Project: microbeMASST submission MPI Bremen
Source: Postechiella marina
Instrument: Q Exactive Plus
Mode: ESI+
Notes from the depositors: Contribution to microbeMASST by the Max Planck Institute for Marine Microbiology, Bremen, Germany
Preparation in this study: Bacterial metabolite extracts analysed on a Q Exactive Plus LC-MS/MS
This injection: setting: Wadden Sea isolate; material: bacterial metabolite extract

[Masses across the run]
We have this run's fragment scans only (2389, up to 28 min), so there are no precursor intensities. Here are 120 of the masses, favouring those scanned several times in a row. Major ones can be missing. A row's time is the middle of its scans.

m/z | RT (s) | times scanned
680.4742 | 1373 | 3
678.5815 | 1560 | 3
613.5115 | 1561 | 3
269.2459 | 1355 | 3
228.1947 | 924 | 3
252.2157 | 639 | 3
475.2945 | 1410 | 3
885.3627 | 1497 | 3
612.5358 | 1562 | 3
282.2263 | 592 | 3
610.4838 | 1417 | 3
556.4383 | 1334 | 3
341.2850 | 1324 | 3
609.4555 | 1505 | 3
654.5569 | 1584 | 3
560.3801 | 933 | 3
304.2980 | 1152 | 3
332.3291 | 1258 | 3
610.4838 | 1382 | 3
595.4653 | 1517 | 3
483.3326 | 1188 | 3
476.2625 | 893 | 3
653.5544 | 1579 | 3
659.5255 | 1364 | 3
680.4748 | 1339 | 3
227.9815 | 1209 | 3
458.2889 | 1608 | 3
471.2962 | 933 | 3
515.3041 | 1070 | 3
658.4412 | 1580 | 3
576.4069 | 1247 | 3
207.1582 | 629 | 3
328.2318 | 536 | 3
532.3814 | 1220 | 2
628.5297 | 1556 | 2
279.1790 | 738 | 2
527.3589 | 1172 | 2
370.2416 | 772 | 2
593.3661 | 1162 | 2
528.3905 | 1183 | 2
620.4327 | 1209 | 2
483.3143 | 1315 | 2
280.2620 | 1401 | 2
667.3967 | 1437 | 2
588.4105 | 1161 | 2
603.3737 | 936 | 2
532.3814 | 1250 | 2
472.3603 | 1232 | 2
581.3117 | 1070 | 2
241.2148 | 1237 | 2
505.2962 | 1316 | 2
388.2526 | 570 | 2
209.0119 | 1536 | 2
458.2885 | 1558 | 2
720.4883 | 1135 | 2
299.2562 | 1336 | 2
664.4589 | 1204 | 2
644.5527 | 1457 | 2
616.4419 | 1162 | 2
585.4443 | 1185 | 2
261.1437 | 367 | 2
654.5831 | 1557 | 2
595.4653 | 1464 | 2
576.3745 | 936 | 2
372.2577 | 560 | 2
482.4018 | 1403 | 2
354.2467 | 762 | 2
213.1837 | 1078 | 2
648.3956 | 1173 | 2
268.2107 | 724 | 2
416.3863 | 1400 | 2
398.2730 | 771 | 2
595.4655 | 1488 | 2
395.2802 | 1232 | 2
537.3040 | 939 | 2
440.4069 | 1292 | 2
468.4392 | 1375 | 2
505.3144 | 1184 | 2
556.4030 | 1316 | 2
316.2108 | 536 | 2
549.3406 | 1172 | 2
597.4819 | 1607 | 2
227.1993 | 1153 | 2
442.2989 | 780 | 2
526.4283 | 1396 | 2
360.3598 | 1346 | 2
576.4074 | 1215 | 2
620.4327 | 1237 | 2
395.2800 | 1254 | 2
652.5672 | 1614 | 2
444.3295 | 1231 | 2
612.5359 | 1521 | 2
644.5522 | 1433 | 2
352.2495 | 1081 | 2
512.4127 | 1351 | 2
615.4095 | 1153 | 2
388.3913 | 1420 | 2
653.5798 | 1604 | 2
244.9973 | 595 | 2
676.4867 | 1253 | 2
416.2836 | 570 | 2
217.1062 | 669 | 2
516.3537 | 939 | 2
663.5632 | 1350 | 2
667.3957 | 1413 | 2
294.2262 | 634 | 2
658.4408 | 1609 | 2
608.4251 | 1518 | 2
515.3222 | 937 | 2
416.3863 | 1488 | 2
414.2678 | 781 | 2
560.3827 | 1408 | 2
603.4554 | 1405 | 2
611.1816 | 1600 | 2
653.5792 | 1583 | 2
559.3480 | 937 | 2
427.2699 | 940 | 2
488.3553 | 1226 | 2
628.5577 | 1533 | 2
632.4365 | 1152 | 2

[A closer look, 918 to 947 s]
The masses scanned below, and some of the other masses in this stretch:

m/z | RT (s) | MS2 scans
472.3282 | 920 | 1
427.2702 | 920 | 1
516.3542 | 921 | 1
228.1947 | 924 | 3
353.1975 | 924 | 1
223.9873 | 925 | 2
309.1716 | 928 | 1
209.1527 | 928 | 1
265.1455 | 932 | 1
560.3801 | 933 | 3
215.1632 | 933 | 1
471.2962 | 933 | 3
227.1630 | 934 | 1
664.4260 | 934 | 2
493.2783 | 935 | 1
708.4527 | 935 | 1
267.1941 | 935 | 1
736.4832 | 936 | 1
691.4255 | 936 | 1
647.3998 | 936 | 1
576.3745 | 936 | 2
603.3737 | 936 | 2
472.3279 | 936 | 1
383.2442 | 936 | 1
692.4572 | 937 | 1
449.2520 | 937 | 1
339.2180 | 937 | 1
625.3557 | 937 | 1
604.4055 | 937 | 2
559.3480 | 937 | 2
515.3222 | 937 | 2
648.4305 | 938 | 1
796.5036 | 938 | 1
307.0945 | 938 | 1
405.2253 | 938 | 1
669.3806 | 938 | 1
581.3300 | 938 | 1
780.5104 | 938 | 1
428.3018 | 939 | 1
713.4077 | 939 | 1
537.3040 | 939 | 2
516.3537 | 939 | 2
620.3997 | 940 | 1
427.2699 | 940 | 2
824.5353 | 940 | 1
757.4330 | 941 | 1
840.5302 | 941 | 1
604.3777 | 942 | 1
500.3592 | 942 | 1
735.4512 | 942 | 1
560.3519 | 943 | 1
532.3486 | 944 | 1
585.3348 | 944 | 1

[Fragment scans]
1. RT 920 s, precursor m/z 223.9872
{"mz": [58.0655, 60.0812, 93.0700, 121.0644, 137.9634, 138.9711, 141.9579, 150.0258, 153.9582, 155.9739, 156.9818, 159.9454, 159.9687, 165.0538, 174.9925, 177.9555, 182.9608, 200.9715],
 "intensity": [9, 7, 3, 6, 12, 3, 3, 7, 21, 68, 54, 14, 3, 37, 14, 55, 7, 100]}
Reads as inorganic or metal-containing ion.

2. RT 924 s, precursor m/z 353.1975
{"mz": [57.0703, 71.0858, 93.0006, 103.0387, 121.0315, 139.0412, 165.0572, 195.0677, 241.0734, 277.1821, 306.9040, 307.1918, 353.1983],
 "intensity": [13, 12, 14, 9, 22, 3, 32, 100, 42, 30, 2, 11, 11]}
Best ion formula, uncertain: C16H33O6S+.
Assigned peaks:
  353.1983 precursor
  307.1918 C15H31O4S+ loss of CH2O2
  277.1821 C14H29O3S+ loss of C2H4O3
  241.0734 C8H17O6S+ loss of C8H16
  195.0677 C7H15O4S+ loss of C9H18O2
  165.0572 C6H13O3S+ loss of C10H20O3
  121.0315 C4H9O2S+
  103.0387 C4H7O3+
  93.0006 C2H5O2S+
  71.0858 C5H11+
  57.0703 C4H9+

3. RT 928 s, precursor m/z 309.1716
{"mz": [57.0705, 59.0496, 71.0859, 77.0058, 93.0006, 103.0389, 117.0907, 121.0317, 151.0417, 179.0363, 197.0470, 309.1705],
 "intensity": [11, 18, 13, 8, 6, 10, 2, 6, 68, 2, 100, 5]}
Candidate ion formulas, none certain: C14H29O5S+ 0.85; C17H26ClN2O+ 0.14. The first would be C14H28O5S as [M+H]+. Assuming C14H29O5S+: peaks explained: 197.0470 C6H13O5S+, 151.0417 C5H11O3S+, 121.0317 C4H9O2S+, 103.0389 C4H7O3+, 93.0006 C2H5O2S+, 77.0058 C2H5OS+, 71.0859 C5H11+, 59.0496 C3H7O+, 57.0705 C4H9+.

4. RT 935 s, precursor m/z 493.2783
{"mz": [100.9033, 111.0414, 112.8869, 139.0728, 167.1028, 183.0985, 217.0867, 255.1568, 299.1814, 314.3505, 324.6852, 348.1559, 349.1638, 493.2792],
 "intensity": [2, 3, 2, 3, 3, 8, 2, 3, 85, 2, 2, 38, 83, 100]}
Likely formula C22H46O8S ([M+Na]+, ion C22H46NaO8S+).
Assigned peaks:
  493.2792 precursor
  349.1638 C14H30NaO6S+ loss of C8H16O2
  299.1814 C14H28NaO5+ loss of C8H18O3S
  183.0985 C8H16NaO3+
Ranked candidates for C22H46O8S [M+Na]+:
  0.19 CCCCOCCOCCOCCOCCOCCS(=O)CCOCCOCCCC (in silico)
  0.81 not listed

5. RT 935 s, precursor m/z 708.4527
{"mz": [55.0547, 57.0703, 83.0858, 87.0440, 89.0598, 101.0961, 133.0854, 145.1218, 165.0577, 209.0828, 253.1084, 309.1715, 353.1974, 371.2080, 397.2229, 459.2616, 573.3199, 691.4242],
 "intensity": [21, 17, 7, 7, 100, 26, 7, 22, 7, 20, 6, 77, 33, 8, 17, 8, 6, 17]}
Best ion formula, uncertain: C32H70NO13S+.
Assigned peaks:
  691.4242 C32H67O13S+ loss of NH3
  459.2616 C20H43O9S+
  371.2080 C16H35O7S+
  353.1974 C16H33O6S+
  309.1715 C14H29O5S+
  253.1084 C10H21O5S+
  165.0577 C6H13O3S+
  145.1218 C8H17O2+
  133.0854 C6H13O3+
  101.0961 C6H13O+
  89.0598 C4H9O2+
  87.0440 C4H7O2+
  83.0858 C6H11+
  57.0703 C4H9+
  55.0547 C4H7+

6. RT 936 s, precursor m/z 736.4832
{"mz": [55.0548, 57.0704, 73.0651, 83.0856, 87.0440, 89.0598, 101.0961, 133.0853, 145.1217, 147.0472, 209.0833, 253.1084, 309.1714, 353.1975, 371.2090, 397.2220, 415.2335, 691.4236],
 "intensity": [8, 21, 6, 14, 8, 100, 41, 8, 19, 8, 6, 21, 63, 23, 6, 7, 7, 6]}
Low-mass fragments fit 101.0961 C6H13O+, 89.0598 C4H9O2+, 87.0440 C4H7O2+, 83.0856 C6H11+, 73.0651 C4H9O+, 57.0704 C4H9+, 55.0548 C4H7+. Often a marker: 89.0598 (polyethylene glycol unit); isomers are possible.

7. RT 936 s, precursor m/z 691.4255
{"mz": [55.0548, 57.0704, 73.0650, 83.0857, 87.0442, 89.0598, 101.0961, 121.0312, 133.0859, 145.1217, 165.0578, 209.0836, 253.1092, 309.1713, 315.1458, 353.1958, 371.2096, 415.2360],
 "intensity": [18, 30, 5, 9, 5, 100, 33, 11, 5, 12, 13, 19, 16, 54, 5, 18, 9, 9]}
Best ion formula, uncertain: C32H67O13S+. Another ion of the same compound would help confirm this.
Assigned peaks:
  415.2360 C18H39O8S+
  371.2096 C16H35O7S+
  353.1958 C19H29O6+
  315.1458 C12H27O7S+
  309.1713 C14H29O5S+
  253.1092 C10H21O5S+
  209.0836 C8H17O4S+
  165.0578 C6H13O3S+
  145.1217 C8H17O2+
  133.0859 C6H13O3+
  121.0312 C4H9O2S+
  101.0961 C6H13O+
  89.0598 C4H9O2+
  87.0442 C4H7O2+
  83.0857 C6H11+
  73.0650 C4H9O+
  57.0704 C4H9+
  55.0548 C4H7+

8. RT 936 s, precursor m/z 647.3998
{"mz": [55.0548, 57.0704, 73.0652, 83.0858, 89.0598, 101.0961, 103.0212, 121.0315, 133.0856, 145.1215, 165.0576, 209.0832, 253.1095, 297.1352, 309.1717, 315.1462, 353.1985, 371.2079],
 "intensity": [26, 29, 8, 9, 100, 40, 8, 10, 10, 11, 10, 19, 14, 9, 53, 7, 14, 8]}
Low-mass fragments fit 101.0961 C6H13O+, 89.0598 C4H9O2+, 83.0858 C6H11+, 73.0652 C4H9O+, 57.0704 C4H9+, 55.0548 C4H7+. Often a marker: 89.0598 (polyethylene glycol unit); isomers are possible.

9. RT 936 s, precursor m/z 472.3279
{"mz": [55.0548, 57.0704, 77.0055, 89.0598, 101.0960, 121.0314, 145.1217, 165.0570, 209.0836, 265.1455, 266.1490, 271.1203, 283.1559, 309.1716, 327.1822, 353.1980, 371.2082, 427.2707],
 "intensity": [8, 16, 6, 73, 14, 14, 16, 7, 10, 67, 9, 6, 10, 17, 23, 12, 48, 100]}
Best ion formula, uncertain: C22H50NO7S+. This spectrum alone may not be enough to confirm it.
Assigned peaks:
  427.2707 C20H43O7S+ loss of C2H7N
  371.2082 C16H35O7S+ loss of C6H15N
  327.1822 C14H31O6S+ loss of C8H19NO
  283.1559 C12H27O5S+ loss of C10H23NO2
  271.1203 C10H23O6S+
  209.0836 C8H17O4S+
  145.1217 C8H17O2+
  121.0314 C4H9O2S+
  101.0960 C6H13O+
  89.0598 C4H9O2+
  77.0055 C2H5OS+
  57.0704 C4H9+
  55.0548 C4H7+

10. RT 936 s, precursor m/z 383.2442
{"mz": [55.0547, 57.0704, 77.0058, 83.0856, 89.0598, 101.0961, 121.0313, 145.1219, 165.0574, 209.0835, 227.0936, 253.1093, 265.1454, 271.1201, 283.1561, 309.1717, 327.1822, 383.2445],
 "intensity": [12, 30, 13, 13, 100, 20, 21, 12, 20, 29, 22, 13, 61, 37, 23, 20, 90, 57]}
Best ion formula, uncertain: C18H39O6S+.
Assigned peaks:
  383.2445 precursor
  327.1822 C14H31O6S+ loss of C4H8
  309.1717 C14H29O5S+ loss of C4H10O
  283.1561 C12H27O5S+ loss of C6H12O
  271.1201 C10H23O6S+ loss of C8H16
  265.1454 C12H25O4S+ loss of C6H14O2
  253.1093 C10H21O5S+ loss of C8H18O
  227.0936 C8H19O5S+ loss of C10H20O
  209.0835 C8H17O4S+ loss of C10H22O2
  165.0574 C6H13O3S+
  145.1219 C8H17O2+
  121.0313 C4H9O2S+
  101.0961 C6H13O+
  89.0598 C4H9O2+
  83.0856 C6H11+
  77.0058 C2H5OS+
  57.0704 C4H9+
  55.0547 C4H7+

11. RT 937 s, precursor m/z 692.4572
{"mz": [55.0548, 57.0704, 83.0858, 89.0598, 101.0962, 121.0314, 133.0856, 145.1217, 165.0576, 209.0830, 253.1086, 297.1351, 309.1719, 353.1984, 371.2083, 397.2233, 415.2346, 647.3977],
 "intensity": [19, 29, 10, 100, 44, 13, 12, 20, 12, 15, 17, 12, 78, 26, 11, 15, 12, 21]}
Low-mass fragments fit 101.0962 C6H13O+, 89.0598 C4H9O2+, 83.0858 C6H11+, 57.0704 C4H9+, 55.0548 C4H7+. Often a marker: 89.0598 (polyethylene glycol unit); isomers are possible.

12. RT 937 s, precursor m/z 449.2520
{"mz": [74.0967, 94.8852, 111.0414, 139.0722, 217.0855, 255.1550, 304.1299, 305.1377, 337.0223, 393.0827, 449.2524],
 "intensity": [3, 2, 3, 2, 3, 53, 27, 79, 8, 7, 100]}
Likely formula C20H42O7S ([M+Na]+, ion C20H42NaO7S+).
Assigned peaks:
  449.2524 precursor
  305.1377 C12H26NaO5S+ loss of C8H16O2
  255.1550 C12H24NaO4+ loss of C8H18O3S
  111.0414 C4H8NaO2+
Ranked candidates for C20H42O7S [M+Na]+:
  0.15 CCCCOCCOCCOCCOCCS(=O)CCOCCOCCCC (in silico)
  0.85 not listed

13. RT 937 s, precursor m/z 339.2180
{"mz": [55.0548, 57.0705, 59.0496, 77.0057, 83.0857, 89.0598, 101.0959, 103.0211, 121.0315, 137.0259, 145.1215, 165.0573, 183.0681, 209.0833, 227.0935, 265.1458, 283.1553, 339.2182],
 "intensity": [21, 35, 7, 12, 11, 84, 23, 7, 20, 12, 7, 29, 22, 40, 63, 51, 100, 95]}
Best ion formula, uncertain: C16H35O5S+.
Assigned peaks:
  339.2182 precursor
  283.1553 C12H27O5S+ loss of C4H8
  265.1458 C12H25O4S+ loss of C4H10O
  227.0935 C8H19O5S+ loss of C8H16
  209.0833 C8H17O4S+ loss of C8H18O
  183.0681 C6H15O4S+ loss of C10H20O
  165.0573 C6H13O3S+ loss of C10H22O2
  145.1215 C8H17O2+ loss of C8H18O3S
  137.0259 C4H9O3S+
  121.0315 C4H9O2S+
  103.0211 C4H7OS+
  101.0959 C6H13O+
  89.0598 C4H9O2+
  83.0857 C6H11+
  77.0057 C2H5OS+
  59.0496 C3H7O+
  57.0705 C4H9+
  55.0548 C4H7+
Ranked candidates for C16H34O5S [M+H]+:
  0.16 CCCCOCCOCCS(=O)CCOCCOCCCC (in silico)
  0.84 not listed

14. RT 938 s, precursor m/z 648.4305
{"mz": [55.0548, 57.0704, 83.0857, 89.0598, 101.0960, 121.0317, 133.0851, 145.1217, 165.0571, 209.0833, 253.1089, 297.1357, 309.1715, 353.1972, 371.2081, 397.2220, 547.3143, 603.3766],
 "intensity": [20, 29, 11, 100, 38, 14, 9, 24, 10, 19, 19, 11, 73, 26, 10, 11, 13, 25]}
Losses from the precursor: C2H7N to 603.3766. Low-mass fragments fit 89.0598 C4H9O2+, 83.0857 C6H11+, 57.0704 C4H9+, 55.0548 C4H7+. Often a marker: 89.0598 (polyethylene glycol unit); isomers are possible.

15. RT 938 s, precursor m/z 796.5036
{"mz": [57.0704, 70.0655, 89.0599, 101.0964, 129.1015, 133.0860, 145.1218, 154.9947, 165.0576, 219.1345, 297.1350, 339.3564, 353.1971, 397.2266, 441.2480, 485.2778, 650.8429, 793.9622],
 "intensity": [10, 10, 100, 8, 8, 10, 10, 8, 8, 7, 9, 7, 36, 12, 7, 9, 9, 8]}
Low-mass fragments fit 133.0860 C6H13O3+, 101.0964 C6H13O+, 89.0599 C4H9O2+, 70.0655 C4H8N+, 57.0704 C4H9+. Often a marker: 89.0599 (polyethylene glycol unit); isomers are possible.

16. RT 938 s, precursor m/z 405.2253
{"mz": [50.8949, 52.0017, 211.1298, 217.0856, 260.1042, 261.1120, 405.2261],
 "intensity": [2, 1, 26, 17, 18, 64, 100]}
Best ion formula, uncertain: C18H38NaO6S+.
Assigned peaks:
  405.2261 precursor
  261.1120 C10H22NaO4S+ loss of C8H16O2
  211.1298 C10H20NaO3+ loss of C8H18O3S
Ranked candidates for C18H38O6S [M+Na]+:
  0.16 CCCCOCCOCCOCCS(=O)CCOCCOCCCC (in silico)
  0.84 not listed

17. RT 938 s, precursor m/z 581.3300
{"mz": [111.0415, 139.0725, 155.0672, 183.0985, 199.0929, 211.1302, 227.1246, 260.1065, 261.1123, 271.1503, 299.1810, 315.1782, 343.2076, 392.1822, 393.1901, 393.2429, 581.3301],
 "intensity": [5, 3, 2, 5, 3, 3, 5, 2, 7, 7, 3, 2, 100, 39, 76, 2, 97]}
Likely formula C26H54O10S ([M+Na]+, ion C26H54NaO10S+). Another ion of the same compound would help confirm this.
Assigned peaks:
  581.3301 precursor
  393.1901 C16H34NaO7S+ loss of C10H20O3
  343.2076 C16H32NaO6+
  227.1246 C10H20NaO4+
  183.0985 C8H16NaO3+
  111.0415 C4H8NaO2+

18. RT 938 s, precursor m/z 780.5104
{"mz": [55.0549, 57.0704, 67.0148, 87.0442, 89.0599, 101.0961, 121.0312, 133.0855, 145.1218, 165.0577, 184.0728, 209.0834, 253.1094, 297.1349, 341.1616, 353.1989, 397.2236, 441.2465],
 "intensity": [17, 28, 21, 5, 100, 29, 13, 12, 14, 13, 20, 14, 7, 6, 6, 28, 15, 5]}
Low-mass fragments fit 101.0961 C6H13O+, 89.0599 C4H9O2+, 87.0442 C4H7O2+, 57.0704 C4H9+, 55.0549 C4H7+. Often a marker: 89.0599 (polyethylene glycol unit); isomers are possible.

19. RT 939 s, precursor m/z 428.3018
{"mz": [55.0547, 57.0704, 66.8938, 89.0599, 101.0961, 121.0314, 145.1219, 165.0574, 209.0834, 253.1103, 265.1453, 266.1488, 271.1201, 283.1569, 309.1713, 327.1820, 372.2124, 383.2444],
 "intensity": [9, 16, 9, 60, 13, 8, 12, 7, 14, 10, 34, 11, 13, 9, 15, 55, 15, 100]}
Likely formula C20H42O6S ([M+NH4]+, ion C20H46NO6S+).
Assigned peaks:
  383.2444 C18H39O6S+ loss of C2H7N
  327.1820 C14H31O6S+ loss of C6H15N
  283.1569 C12H27O5S+ loss of C8H19NO
  271.1201 C10H23O6S+ loss of C10H23N
  209.0834 C8H17O4S+
  165.0574 C6H13O3S+
  145.1219 C8H17O2+
  121.0314 C4H9O2S+
  101.0961 C6H13O+
  89.0599 C4H9O2+
  57.0704 C4H9+
  55.0547 C4H7+
Ranked candidates for C20H42O6S [M+NH4]+:
  0.11 CCCCCCOCCOCCS(=O)CCOCCOCCOCCCC (in silico)
  0.89 not listed

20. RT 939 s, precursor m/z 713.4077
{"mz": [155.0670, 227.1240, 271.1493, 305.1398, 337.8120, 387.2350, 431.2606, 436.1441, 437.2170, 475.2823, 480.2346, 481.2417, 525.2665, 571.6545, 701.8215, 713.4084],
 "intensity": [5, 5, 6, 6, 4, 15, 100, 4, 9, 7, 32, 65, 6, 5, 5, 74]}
Best ion formula, uncertain: C32H66NaO13S+. Another ion of the same compound would help confirm this.
Assigned peaks:
  713.4084 precursor
  525.2665 C22H46NaO10S+ loss of C10H20O3
  481.2417 C20H42NaO9S+
  437.2170 C18H38NaO8S+
  431.2606 C20H40NaO8+
  227.1240 C10H20NaO4+
  155.0670 C6H12NaO3+

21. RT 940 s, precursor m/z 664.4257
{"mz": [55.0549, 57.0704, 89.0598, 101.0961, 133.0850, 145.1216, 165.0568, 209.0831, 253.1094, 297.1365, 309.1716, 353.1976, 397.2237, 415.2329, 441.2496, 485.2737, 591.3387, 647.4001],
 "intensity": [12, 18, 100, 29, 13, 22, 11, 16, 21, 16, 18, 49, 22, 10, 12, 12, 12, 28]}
Best ion formula, uncertain: C30H66NO12S+.
Assigned peaks:
  647.4001 C30H63O12S+ loss of NH3
  591.3387 C26H55O12S+ loss of C4H11N
  415.2329 C18H39O8S+
  353.1976 C16H33O6S+
  309.1716 C14H29O5S+
  297.1365 C12H25O6S+
  253.1094 C10H21O5S+
  209.0831 C8H17O4S+
  145.1216 C8H17O2+
  133.0850 C6H13O3+
  101.0961 C6H13O+
  89.0598 C4H9O2+
  57.0704 C4H9+
  55.0549 C4H7+

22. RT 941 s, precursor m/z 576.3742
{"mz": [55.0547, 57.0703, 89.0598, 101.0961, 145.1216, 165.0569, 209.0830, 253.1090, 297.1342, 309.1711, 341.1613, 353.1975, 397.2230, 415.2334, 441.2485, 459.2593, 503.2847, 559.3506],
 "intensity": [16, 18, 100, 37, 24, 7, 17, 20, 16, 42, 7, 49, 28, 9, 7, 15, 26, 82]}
Comes out with scan 17, and the two masses fit one molecule, C26H54O10S, as [M+Na]+ there and [M+NH4]+ here. That would make the ion C26H58NO10S+.
Assigned peaks:
  559.3506 C26H55O10S+ loss of NH3
  503.2847 C22H47O10S+ loss of C4H11N
  459.2593 C20H43O9S+ loss of C6H15NO
  415.2334 C18H39O8S+ loss of C8H19NO2
  309.1711 C14H29O5S+
  253.1090 C10H21O5S+
  209.0830 C8H17O4S+
  145.1216 C8H17O2+
  101.0961 C6H13O+
  89.0598 C4H9O2+
  57.0703 C4H9+
  55.0547 C4H7+

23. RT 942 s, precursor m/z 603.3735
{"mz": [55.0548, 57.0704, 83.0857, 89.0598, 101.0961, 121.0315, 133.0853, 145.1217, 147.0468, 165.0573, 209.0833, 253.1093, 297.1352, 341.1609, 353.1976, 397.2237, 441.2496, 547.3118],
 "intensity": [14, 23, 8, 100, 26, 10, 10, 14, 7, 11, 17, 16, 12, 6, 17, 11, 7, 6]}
Low-mass fragments fit 101.0961 C6H13O+, 89.0598 C4H9O2+, 83.0857 C6H11+, 57.0704 C4H9+, 55.0548 C4H7+. Often a marker: 89.0598 (polyethylene glycol unit); isomers are possible.

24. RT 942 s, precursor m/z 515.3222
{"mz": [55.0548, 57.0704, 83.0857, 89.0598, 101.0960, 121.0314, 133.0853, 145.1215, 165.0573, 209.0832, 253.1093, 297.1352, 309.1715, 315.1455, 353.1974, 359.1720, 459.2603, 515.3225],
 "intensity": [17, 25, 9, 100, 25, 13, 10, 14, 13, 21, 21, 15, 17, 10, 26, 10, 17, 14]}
Best ion formula, uncertain: C24H51O9S+.
Assigned peaks:
  515.3225 precursor
  459.2603 C20H43O9S+ loss of C4H8
  359.1720 C14H31O8S+ loss of C10H20O
  353.1974 C16H33O6S+ loss of C8H18O3
  315.1455 C12H27O7S+
  309.1715 C14H29O5S+
  297.1352 C12H25O6S+
  253.1093 C10H21O5S+
  209.0832 C8H17O4S+
  165.0573 C6H13O3S+
  145.1215 C8H17O2+
  133.0853 C6H13O3+
  121.0314 C4H9O2S+
  101.0960 C6H13O+
  89.0598 C4H9O2+
  83.0857 C6H11+
  57.0704 C4H9+
  55.0548 C4H7+

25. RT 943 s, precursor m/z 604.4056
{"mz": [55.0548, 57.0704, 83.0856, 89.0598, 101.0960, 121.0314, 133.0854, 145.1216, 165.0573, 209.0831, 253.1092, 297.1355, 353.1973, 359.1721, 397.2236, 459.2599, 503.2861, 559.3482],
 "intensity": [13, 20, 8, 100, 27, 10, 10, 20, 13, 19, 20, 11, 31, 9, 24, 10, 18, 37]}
Best ion formula, uncertain: C28H62NO10S+. This scan alone may not settle the call.
Assigned peaks:
  559.3482 C26H55O10S+ loss of C2H7N
  503.2861 C22H47O10S+ loss of C6H15N
  459.2599 C20H43O9S+ loss of C8H19NO
  359.1721 C14H31O8S+
  297.1355 C12H25O6S+
  253.1092 C10H21O5S+
  209.0831 C8H17O4S+
  165.0573 C6H13O3S+
  145.1216 C8H17O2+
  133.0854 C6H13O3+
  121.0314 C4H9O2S+
  101.0960 C6H13O+
  89.0598 C4H9O2+
  83.0856 C6H11+
  57.0704 C4H9+
  55.0548 C4H7+

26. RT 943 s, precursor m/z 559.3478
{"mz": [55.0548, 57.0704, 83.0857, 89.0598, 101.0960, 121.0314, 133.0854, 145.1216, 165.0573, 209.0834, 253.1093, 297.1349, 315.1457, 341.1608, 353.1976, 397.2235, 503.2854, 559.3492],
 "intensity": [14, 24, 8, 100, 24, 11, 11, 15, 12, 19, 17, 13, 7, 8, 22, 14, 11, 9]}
Comes out with scan 17, and together they fit one molecule, C26H54O10S, as [M+Na]+ there and [M+H]+ here. So this ion is probably C26H55O10S+.
Assigned peaks:
  559.3492 precursor
  503.2854 C22H47O10S+ loss of C4H8
  397.2235 C18H37O7S+ loss of C8H18O3
  353.1976 C16H33O6S+
  341.1608 C14H29O7S+
  315.1457 C12H27O7S+
  297.1349 C12H25O6S+
  253.1093 C10H21O5S+
  209.0834 C8H17O4S+
  165.0573 C6H13O3S+
  145.1216 C8H17O2+
  133.0854 C6H13O3+
  121.0314 C4H9O2S+
  101.0960 C6H13O+
  89.0598 C4H9O2+
  83.0857 C6H11+
  57.0704 C4H9+
  55.0548 C4H7+

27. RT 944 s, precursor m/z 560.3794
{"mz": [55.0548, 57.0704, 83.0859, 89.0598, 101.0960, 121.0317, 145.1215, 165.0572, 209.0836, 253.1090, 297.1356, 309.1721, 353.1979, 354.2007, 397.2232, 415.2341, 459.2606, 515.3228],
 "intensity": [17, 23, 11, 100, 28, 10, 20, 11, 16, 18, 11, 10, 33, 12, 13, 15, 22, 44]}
Losses from the precursor: C2H7N to 515.3228. Low-mass fragments fit 89.0598 C4H9O2+, 83.0859 C6H11+, 57.0704 C4H9+, 55.0548 C4H7+. Often a marker: 89.0598 (polyethylene glycol unit); isomers are possible.

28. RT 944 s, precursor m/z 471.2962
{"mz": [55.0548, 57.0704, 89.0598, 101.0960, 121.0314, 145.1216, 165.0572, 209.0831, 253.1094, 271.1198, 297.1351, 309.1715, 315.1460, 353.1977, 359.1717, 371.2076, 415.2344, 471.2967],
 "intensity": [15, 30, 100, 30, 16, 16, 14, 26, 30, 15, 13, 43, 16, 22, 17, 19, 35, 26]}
Elutes with scan 4, and together they fit one molecule, C22H46O8S, as [M+Na]+ there and [M+H]+ here. Without that clue: Losses from the precursor: C4H8 to 415.2344. Low-mass fragments fit 101.0960 C6H13O+, 89.0598 C4H9O2+, 57.0704 C4H9+, 55.0548 C4H7+. Often a marker: 89.0598 (polyethylene glycol unit); isomers are possible.

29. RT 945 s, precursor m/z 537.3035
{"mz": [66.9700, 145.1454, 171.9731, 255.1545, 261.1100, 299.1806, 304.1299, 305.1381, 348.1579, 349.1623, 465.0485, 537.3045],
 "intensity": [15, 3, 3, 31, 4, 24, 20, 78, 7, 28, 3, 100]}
Best ion formula, uncertain: C24H50NaO9S+. Another ion of the same compound would help confirm this.
Assigned peaks:
  537.3045 precursor
  305.1381 C12H26NaO5S+
  299.1806 C14H28NaO5+
  255.1545 C12H24NaO4+

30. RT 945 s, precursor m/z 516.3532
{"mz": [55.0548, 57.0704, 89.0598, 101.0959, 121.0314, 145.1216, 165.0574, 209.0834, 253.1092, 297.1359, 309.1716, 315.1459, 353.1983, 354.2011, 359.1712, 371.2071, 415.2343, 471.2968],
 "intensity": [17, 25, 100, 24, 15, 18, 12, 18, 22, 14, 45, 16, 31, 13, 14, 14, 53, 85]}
Likely formula C24H50O8S ([M+NH4]+, ion C24H54NO8S+).
Assigned peaks:
  471.2968 C22H47O8S+ loss of C2H7N
  415.2343 C18H39O8S+ loss of C6H15N
  371.2071 C16H35O7S+ loss of C8H19NO
  359.1712 C14H31O8S+ loss of C10H23N
  315.1459 C12H27O7S+
  253.1092 C10H21O5S+
  209.0834 C8H17O4S+
  165.0574 C6H13O3S+
  145.1216 C8H17O2+
  121.0314 C4H9O2S+
  101.0959 C6H13O+
  89.0598 C4H9O2+
  57.0704 C4H9+
  55.0548 C4H7+

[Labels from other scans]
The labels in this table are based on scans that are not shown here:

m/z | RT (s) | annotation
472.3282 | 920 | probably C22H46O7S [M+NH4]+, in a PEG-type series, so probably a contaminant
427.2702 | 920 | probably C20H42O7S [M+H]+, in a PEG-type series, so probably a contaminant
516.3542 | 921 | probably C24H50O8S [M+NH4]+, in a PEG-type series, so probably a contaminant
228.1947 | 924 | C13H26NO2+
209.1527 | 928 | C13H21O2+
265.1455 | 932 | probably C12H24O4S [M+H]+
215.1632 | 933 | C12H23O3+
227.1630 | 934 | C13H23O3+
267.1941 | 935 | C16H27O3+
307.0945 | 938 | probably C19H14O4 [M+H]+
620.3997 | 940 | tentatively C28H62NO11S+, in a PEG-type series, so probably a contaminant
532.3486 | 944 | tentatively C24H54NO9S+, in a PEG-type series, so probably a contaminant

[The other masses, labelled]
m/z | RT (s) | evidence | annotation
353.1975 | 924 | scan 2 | tentatively C16H33O6S+
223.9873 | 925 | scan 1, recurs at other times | probably an inorganic or metal-containing ion (perhaps background, or a peak's tail)
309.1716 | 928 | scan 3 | unknown
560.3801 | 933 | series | likely an ethoxylated polymer, in a series 44.026 Da apart in neutral mass
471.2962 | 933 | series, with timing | probably [M+H]+ of the molecule that gives 493.2783 (C22H46O8S), in a PEG-type series, so probably a contaminant
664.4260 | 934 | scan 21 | tentatively C30H66NO12S+, in a PEG-type series, so probably a contaminant
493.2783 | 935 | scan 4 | probably C22H46O8S [M+Na]+, in a PEG-type series, so probably a contaminant
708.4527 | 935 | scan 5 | tentatively C32H70NO13S+, in a PEG-type series, so probably a contaminant
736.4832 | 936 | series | likely an ethoxylated polymer, in a series 44.026 Da apart in neutral mass
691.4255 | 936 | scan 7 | tentatively C32H67O13S+, in a PEG-type series, so probably a contaminant
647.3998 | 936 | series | likely an ethoxylated polymer, in a series 44.026 Da apart in neutral mass
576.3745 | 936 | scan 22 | probably C26H54O10S [M+NH4]+, in a PEG-type series, so probably a contaminant
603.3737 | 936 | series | likely an ethoxylated polymer, in a series 44.026 Da apart in neutral mass
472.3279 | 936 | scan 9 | tentatively C22H50NO7S+, in a PEG-type series, so probably a contaminant
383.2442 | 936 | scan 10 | tentatively C18H39O6S+, in a PEG-type series, so probably a contaminant
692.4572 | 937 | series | likely an ethoxylated polymer, in a series 44.026 Da apart in neutral mass
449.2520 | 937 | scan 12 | probably C20H42O7S [M+Na]+, in a PEG-type series, so probably a contaminant
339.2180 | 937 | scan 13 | tentatively C16H35O5S+, in a PEG-type series, so probably a contaminant
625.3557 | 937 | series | likely an ethoxylated polymer, in a series 44.026 Da apart in neutral mass
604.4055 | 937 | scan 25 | tentatively C28H62NO10S+, in a PEG-type series, so probably a contaminant
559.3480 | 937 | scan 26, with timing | probably [M+H]+ of the molecule that gives 576.3745 (C26H54O10S), in a PEG-type series, so probably a contaminant
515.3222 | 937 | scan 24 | tentatively C24H51O9S+, in a PEG-type series, so probably a contaminant
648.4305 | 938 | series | likely an ethoxylated polymer, in a series 44.026 Da apart in neutral mass
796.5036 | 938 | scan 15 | unknown
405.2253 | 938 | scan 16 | tentatively C18H38NaO6S+, in a PEG-type series, so probably a contaminant
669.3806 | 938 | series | likely an ethoxylated polymer, in a series 44.026 Da apart in neutral mass
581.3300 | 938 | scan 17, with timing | probably [M+Na]+ of the molecule that gives 576.3745 (C26H54O10S), in a PEG-type series, so probably a contaminant
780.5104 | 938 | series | likely an ethoxylated polymer, in a series 44.026 Da apart in neutral mass
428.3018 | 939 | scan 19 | probably C20H42O6S [M+NH4]+, in a PEG-type series, so probably a contaminant
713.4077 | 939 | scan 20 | tentatively C32H66NaO13S+, in a PEG-type series, so probably a contaminant
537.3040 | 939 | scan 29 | tentatively C24H50NaO9S+, in a PEG-type series, so probably a contaminant
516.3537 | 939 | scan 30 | probably C24H50O8S [M+NH4]+, in a PEG-type series, so probably a contaminant
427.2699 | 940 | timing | probably [M+H]+ of the molecule that gives 449.2520 (C20H42O7S), in a PEG-type series, so probably a contaminant
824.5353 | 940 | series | likely an ethoxylated polymer, in a series 44.026 Da apart in neutral mass
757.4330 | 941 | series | likely an ethoxylated polymer, in a series 44.026 Da apart in neutral mass
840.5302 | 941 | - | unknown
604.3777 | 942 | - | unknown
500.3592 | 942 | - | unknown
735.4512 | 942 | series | likely an ethoxylated polymer, in a series 44.026 Da apart in neutral mass
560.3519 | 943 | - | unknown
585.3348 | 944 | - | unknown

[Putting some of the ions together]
- At 935 s, 2 masses probably come from one molecule, C22H46O8S, in a PEG-type series, so probably a contaminant: 493.2783 [M+Na]+ and 471.2962 [M+H]+.
- At 936 s, 3 masses probably come from one molecule, C26H54O10S, in a PEG-type series, so probably a contaminant: 576.3745 [M+NH4]+, 559.3480 [M+H]+ and 581.3300 [M+Na]+.
- At 937 s, 2 masses probably come from one molecule, C20H42O7S, in a PEG-type series, so probably a contaminant: 449.2520 [M+Na]+ and 427.2699 [M+H]+.